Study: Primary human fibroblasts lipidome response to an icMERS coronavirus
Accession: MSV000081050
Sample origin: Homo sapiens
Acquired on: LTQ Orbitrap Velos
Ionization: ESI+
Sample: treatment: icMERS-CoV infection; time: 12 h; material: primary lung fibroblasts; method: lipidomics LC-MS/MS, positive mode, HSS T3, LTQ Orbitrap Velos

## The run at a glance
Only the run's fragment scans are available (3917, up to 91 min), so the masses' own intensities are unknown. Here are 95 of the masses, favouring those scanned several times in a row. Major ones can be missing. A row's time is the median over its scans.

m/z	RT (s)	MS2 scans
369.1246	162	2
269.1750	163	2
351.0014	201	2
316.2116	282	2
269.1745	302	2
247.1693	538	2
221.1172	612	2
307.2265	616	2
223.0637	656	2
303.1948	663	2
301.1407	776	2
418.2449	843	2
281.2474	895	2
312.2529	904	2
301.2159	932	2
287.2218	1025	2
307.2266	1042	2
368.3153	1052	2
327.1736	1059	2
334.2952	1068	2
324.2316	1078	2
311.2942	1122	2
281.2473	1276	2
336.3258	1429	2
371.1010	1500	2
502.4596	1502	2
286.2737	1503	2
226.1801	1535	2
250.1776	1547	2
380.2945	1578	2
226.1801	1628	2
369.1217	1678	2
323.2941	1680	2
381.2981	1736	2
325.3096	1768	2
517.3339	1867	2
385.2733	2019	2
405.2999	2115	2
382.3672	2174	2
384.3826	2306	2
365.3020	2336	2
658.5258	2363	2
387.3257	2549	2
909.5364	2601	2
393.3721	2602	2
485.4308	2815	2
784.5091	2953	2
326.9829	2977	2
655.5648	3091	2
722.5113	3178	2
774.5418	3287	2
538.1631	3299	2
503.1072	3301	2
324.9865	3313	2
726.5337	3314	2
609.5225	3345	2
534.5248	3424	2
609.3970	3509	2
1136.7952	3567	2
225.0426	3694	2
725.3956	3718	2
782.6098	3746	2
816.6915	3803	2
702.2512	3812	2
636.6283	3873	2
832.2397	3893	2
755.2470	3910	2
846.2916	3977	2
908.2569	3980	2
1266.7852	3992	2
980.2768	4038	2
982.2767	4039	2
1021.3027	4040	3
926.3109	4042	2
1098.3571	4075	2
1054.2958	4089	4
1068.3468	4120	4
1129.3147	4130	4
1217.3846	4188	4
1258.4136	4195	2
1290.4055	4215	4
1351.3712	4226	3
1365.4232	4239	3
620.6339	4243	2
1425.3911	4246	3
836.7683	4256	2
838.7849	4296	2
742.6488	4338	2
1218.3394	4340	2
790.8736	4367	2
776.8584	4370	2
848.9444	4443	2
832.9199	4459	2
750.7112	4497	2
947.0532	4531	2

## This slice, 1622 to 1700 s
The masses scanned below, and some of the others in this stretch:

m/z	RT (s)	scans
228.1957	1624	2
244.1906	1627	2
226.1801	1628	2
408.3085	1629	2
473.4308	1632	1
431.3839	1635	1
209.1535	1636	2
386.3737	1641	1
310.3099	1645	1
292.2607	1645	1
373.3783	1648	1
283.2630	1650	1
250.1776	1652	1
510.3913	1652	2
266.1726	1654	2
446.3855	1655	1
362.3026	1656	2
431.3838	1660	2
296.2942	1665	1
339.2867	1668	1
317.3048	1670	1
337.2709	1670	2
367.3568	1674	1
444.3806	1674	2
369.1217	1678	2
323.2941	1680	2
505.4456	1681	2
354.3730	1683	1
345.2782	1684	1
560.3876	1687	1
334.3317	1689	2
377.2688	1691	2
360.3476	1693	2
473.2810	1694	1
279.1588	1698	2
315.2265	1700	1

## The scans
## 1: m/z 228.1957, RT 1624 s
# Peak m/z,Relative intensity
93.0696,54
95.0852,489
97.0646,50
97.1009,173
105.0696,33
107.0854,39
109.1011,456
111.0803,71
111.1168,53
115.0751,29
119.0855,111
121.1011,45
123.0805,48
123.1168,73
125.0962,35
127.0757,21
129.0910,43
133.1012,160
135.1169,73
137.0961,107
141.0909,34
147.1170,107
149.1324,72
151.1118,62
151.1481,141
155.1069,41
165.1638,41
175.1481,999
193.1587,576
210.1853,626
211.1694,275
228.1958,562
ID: Ion formula C13H26NO2+; adduct and structure open. (p = 1.00). Likely class: Fatty Acyls.
Peak assignments: m/z 93.0696 C7H9+ | m/z 95.0852 C7H11+ (C6H15NO2 lost) | m/z 97.0646 C6H9O+ (C7H17NO lost) | m/z 97.1009 C7H13+ (C6H13NO2 lost) | m/z 109.1011 C8H13+ (C5H13NO2 lost) | m/z 111.0803 C7H11O+ (C6H15NO lost) | m/z 111.1168 C8H15+ (C5H11NO2 lost) | m/z 119.0855 C9H11+ | m/z 121.1011 C9H13+ | m/z 123.0805 C8H11O+ | m/z 123.1168 C9H15+ (C4H11NO2 lost) | m/z 129.0910 C7H13O2+ (C6H13N lost) | m/z 133.1012 C10H13+ | m/z 135.1169 C10H15+ | m/z 147.1170 C11H15+ | m/z 149.1324 C11H17+ | m/z 151.1118 C10H15O+ | m/z 151.1481 C11H19+ (C2H7NO2 lost) | m/z 155.1069 C9H15O2+ (C4H11N lost) | m/z 165.1638 C12H21+ (CH5NO2 lost) | m/z 175.1481 C13H19+ (2 H2O + NH3 lost) | m/z 193.1587 C13H21O+ (H2O + NH3 lost) | m/z 210.1853 C13H24NO+ (H2O lost) | m/z 211.1694 C13H23O2+ (NH3 lost) | m/z 228.1958 C13H26NO2+ (precursor)

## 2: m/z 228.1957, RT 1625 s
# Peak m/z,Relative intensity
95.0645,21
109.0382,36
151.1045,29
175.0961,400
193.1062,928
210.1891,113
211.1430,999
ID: Ion formula C13H26NO2+; adduct and structure open. This scan alone may not settle the call. Much of the strong signal is not assigned to this ion.

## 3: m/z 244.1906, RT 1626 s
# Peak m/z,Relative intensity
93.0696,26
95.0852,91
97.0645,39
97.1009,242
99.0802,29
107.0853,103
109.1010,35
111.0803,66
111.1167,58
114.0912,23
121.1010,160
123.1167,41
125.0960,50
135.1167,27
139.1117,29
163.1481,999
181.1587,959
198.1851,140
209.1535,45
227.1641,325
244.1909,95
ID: Ion formula C13H26NO3+; adduct and structure open. (p = 1.00).
Peak assignments: m/z 95.0852 C7H11+ (C6H15NO3 lost) | m/z 97.1009 C7H13+ (C6H13NO3 lost) | m/z 107.0853 C8H11+ | m/z 111.0803 C7H11O+ (C6H15NO2 lost) | m/z 111.1167 C8H15+ (C5H11NO3 lost) | m/z 121.1010 C9H13+ | m/z 123.1167 C9H15+ (C4H11NO3 lost) | m/z 125.0960 C8H13O+ (C5H13NO2 lost) | m/z 163.1481 C12H19+ | m/z 181.1587 C12H21O+ (CH5NO2 lost) | m/z 198.1851 C12H24NO+ (CH2O2 lost) | m/z 209.1535 C13H21O2+ (H2O + NH3 lost) | m/z 227.1641 C13H23O3+ (NH3 lost) | m/z 244.1909 C13H26NO3+ (precursor)

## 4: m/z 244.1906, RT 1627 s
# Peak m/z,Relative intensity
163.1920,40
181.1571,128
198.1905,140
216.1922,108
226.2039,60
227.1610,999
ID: Best ion formula, uncertain: C13H26NO3+.

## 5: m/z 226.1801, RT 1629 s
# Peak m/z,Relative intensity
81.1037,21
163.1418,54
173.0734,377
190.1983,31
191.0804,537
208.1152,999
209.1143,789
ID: Ion formula C13H24NO2+; adduct and structure open. This scan alone may not settle the call. Much of the strong signal is not assigned to this ion.

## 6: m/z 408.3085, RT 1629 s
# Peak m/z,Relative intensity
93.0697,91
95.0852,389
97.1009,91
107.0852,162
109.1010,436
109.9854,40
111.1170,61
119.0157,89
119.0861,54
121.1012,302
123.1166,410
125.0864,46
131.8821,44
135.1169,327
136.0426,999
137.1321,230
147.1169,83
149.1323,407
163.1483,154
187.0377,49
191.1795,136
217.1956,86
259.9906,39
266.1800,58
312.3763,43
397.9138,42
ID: Low-mass fragments fit 163.1483 C12H19+, 149.1323 C11H17+, 147.1169 C11H15+, 137.1321 C10H17+, 135.1169 C10H15+, 123.1166 C9H15+, 121.1012 C9H13+, 111.1170 C8H15+, 109.1010 C8H13+, 107.0852 C8H11+, 97.1009 C7H13+, 95.0852 C7H11+, 93.0697 C7H9+.

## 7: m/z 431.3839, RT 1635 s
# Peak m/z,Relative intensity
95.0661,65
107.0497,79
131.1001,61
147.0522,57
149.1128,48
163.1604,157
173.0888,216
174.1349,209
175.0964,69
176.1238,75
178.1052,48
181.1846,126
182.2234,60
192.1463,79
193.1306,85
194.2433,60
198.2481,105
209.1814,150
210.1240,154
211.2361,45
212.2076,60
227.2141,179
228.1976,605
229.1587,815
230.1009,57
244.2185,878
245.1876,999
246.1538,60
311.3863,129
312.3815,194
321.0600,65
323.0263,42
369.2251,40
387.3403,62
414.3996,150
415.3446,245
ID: Low-mass fragments fit 174.1349 C6H16N5O+, 107.0497 C7H7O+.

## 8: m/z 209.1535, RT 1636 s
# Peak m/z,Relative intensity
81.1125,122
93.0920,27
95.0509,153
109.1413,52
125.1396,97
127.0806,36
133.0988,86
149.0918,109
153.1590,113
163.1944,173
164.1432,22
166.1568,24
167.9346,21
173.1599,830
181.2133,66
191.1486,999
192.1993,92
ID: Best ion formula, uncertain: C13H21O2+. Much of the strong signal is not assigned to this ion.

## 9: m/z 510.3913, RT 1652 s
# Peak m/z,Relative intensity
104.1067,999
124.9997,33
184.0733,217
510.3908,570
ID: Probably LPC O-18:0, C26H56NO6P, as [M+H]+. (p = 0.75).
Peak assignments: m/z 104.1067 C5H14NO+ | m/z 184.0733 C5H15NO4P+ | m/z 510.3908 C26H57NO6P+ (precursor)

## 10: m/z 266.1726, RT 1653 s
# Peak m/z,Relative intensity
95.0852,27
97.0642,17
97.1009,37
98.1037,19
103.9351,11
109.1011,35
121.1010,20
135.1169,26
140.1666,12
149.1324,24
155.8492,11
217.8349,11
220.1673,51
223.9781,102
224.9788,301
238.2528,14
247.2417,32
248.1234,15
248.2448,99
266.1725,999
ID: Ion formula C13H25NNaO3+; adduct and structure open. This ion alone may not settle the call.

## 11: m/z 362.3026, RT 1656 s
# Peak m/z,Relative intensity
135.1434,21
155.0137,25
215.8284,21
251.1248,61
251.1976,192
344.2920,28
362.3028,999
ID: Ion formula C21H41NNaO2+; adduct and structure open. This ion alone may not settle the call. (p = 0.92).
Peak assignments: m/z 251.1976 C14H28NaO2+ (C7H13N lost) | m/z 344.2920 C21H39NNaO+ (H2O lost) | m/z 362.3028 C21H41NNaO2+ (precursor)

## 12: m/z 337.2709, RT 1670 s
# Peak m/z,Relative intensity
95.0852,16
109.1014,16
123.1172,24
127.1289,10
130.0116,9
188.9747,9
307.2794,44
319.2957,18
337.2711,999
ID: Low-mass fragments fit 123.1172 C9H15+, 109.1014 C8H13+, 95.0852 C7H11+.

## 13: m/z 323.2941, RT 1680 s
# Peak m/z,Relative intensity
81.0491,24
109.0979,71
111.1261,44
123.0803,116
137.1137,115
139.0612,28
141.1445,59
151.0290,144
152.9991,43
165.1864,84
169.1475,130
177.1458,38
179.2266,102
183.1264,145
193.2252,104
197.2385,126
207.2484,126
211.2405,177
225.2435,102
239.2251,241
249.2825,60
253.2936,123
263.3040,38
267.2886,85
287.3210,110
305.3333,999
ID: Ion formula C21H39O2+; adduct and structure open. This scan alone may not settle the call. Much of the strong signal is not assigned to this ion.

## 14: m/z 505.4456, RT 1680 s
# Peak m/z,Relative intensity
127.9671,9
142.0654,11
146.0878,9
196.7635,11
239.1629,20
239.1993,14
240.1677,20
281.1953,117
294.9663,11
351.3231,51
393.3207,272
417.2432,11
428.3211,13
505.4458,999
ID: Candidate ion formulas, none certain: C29H61O6+ 0.79. The first would be C29H60O6 as [M+H]+. Assuming C29H61O6+: fragments: 393.3207 C21H45O6+, 281.1953 C13H29O6+, 239.1993 C15H27O2+, 239.1629 C14H23O3+.

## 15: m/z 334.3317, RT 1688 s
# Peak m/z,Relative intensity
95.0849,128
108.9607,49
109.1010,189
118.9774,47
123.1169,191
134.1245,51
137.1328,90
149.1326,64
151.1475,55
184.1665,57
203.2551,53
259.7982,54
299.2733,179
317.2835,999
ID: Best ion formula, uncertain: C19H44NO3+. This ion alone may not settle the call.

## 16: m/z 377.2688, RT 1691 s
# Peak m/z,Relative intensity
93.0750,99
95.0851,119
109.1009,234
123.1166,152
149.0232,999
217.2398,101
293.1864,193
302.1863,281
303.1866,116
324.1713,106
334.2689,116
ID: Candidate ion formulas, none certain: C23H37O4+ 0.66. Assuming C23H37O4+: fragment formulas: 149.0232 C8H5O3+, 123.1166 C9H15+, 109.1009 C8H13+, 95.0851 C7H11+.

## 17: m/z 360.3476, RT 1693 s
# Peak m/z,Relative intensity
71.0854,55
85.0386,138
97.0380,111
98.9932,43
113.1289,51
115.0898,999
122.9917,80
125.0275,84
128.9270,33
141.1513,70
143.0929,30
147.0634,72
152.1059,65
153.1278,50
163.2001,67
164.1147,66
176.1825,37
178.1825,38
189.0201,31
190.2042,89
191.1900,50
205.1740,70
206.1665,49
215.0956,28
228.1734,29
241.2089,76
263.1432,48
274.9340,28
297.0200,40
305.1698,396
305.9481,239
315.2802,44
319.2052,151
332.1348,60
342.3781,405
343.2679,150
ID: Low-mass fragments fit 153.1278 C10H17O+, 71.0854 C5H11+.

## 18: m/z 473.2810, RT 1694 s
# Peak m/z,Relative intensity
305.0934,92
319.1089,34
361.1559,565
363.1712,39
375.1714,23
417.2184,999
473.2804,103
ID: Ion C28H42O4P+, likely [M+H]+ of C28H41O4P; structure open. (p = 0.92). Likely class: Organic phosphoric acids and derivatives.
Peak assignments: m/z 305.0934 C16H18O4P+ (C12H24 lost) | m/z 361.1559 C20H26O4P+ (C8H16 lost) | m/z 417.2184 C24H34O4P+ (C4H8 lost) | m/z 473.2804 C28H42O4P+ (precursor)
Possible structures for C28H41O4P [M+H]+ (probability): CC(C)(C)c1cc2c(c(C(C)(C)C)c1)OP(=O)(O)Oc1c-2cc(C(C)(C)C)cc1C(C)(C)C: 0.44 | CCCc1cc2c(c(C(C)(C)C)c1)OP(=O)(O)Oc1c(cc(CCC)cc1C(C)(C)C)CC2: 0.03 | other: 0.53

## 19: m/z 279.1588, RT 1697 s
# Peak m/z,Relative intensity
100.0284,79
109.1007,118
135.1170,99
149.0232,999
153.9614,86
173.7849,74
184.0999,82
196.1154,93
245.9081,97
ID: Ion C16H23O4+, likely [M+H]+ of C16H22O4; structure open. (p = 0.96). Likely class: Benzene and substituted derivatives.
Peak assignments: m/z 109.1007 C8H13+ (C8H10O4 lost) | m/z 135.1170 C10H15+ (C6H8O4 lost) | m/z 149.0232 C8H5O3+ (C8H18O lost)
Possible structures for C16H22O4 [M+H]+ (probability): Dibutyl phthalate, CCCCOC(=O)c1ccccc1C(=O)OCCCC: 0.30 | Octyl hydrogen phthalate, CCCCCCCCOC(=O)c1ccccc1C(=O)O: 0.04 | Diisobutyl phthalate, CC(C)COC(=O)c1ccccc1C(=O)OCC(C)C: 0.03 | other: 0.63

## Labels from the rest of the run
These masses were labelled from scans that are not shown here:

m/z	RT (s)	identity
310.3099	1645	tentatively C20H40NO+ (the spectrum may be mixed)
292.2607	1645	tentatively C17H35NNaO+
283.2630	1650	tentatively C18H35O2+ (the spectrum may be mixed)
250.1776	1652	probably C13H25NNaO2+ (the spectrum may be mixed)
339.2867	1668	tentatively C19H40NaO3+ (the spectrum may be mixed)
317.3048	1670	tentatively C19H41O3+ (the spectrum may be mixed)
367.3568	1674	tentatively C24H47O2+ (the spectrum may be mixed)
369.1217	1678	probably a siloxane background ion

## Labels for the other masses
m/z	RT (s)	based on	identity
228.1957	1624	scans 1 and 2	C13H26NO2+
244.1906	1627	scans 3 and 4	C13H26NO3+
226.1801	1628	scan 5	probably C13H24NO2+ (the spectrum may be mixed)
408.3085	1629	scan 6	unknown
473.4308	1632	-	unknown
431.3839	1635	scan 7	unknown
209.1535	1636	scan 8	tentatively C13H21O2+ (the spectrum may be mixed)
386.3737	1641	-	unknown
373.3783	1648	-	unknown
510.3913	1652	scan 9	likely LPC O-18:0, C26H56NO6P [M+H]+
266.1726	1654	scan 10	probably C13H25NNaO3+
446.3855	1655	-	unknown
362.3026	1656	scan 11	probably C21H41NNaO2+
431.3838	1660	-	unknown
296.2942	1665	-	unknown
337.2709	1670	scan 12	unknown
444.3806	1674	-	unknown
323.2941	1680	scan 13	probably C21H39O2+ (the spectrum may be mixed)
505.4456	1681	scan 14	unknown
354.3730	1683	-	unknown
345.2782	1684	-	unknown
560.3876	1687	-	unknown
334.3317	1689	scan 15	tentatively C19H44NO3+
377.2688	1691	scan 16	unknown
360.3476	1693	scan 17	unknown
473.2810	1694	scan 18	probably C28H41O4P [M+H]+
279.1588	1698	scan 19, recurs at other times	probably C16H22O4 [M+H]+ (perhaps background, or a peak's tail)
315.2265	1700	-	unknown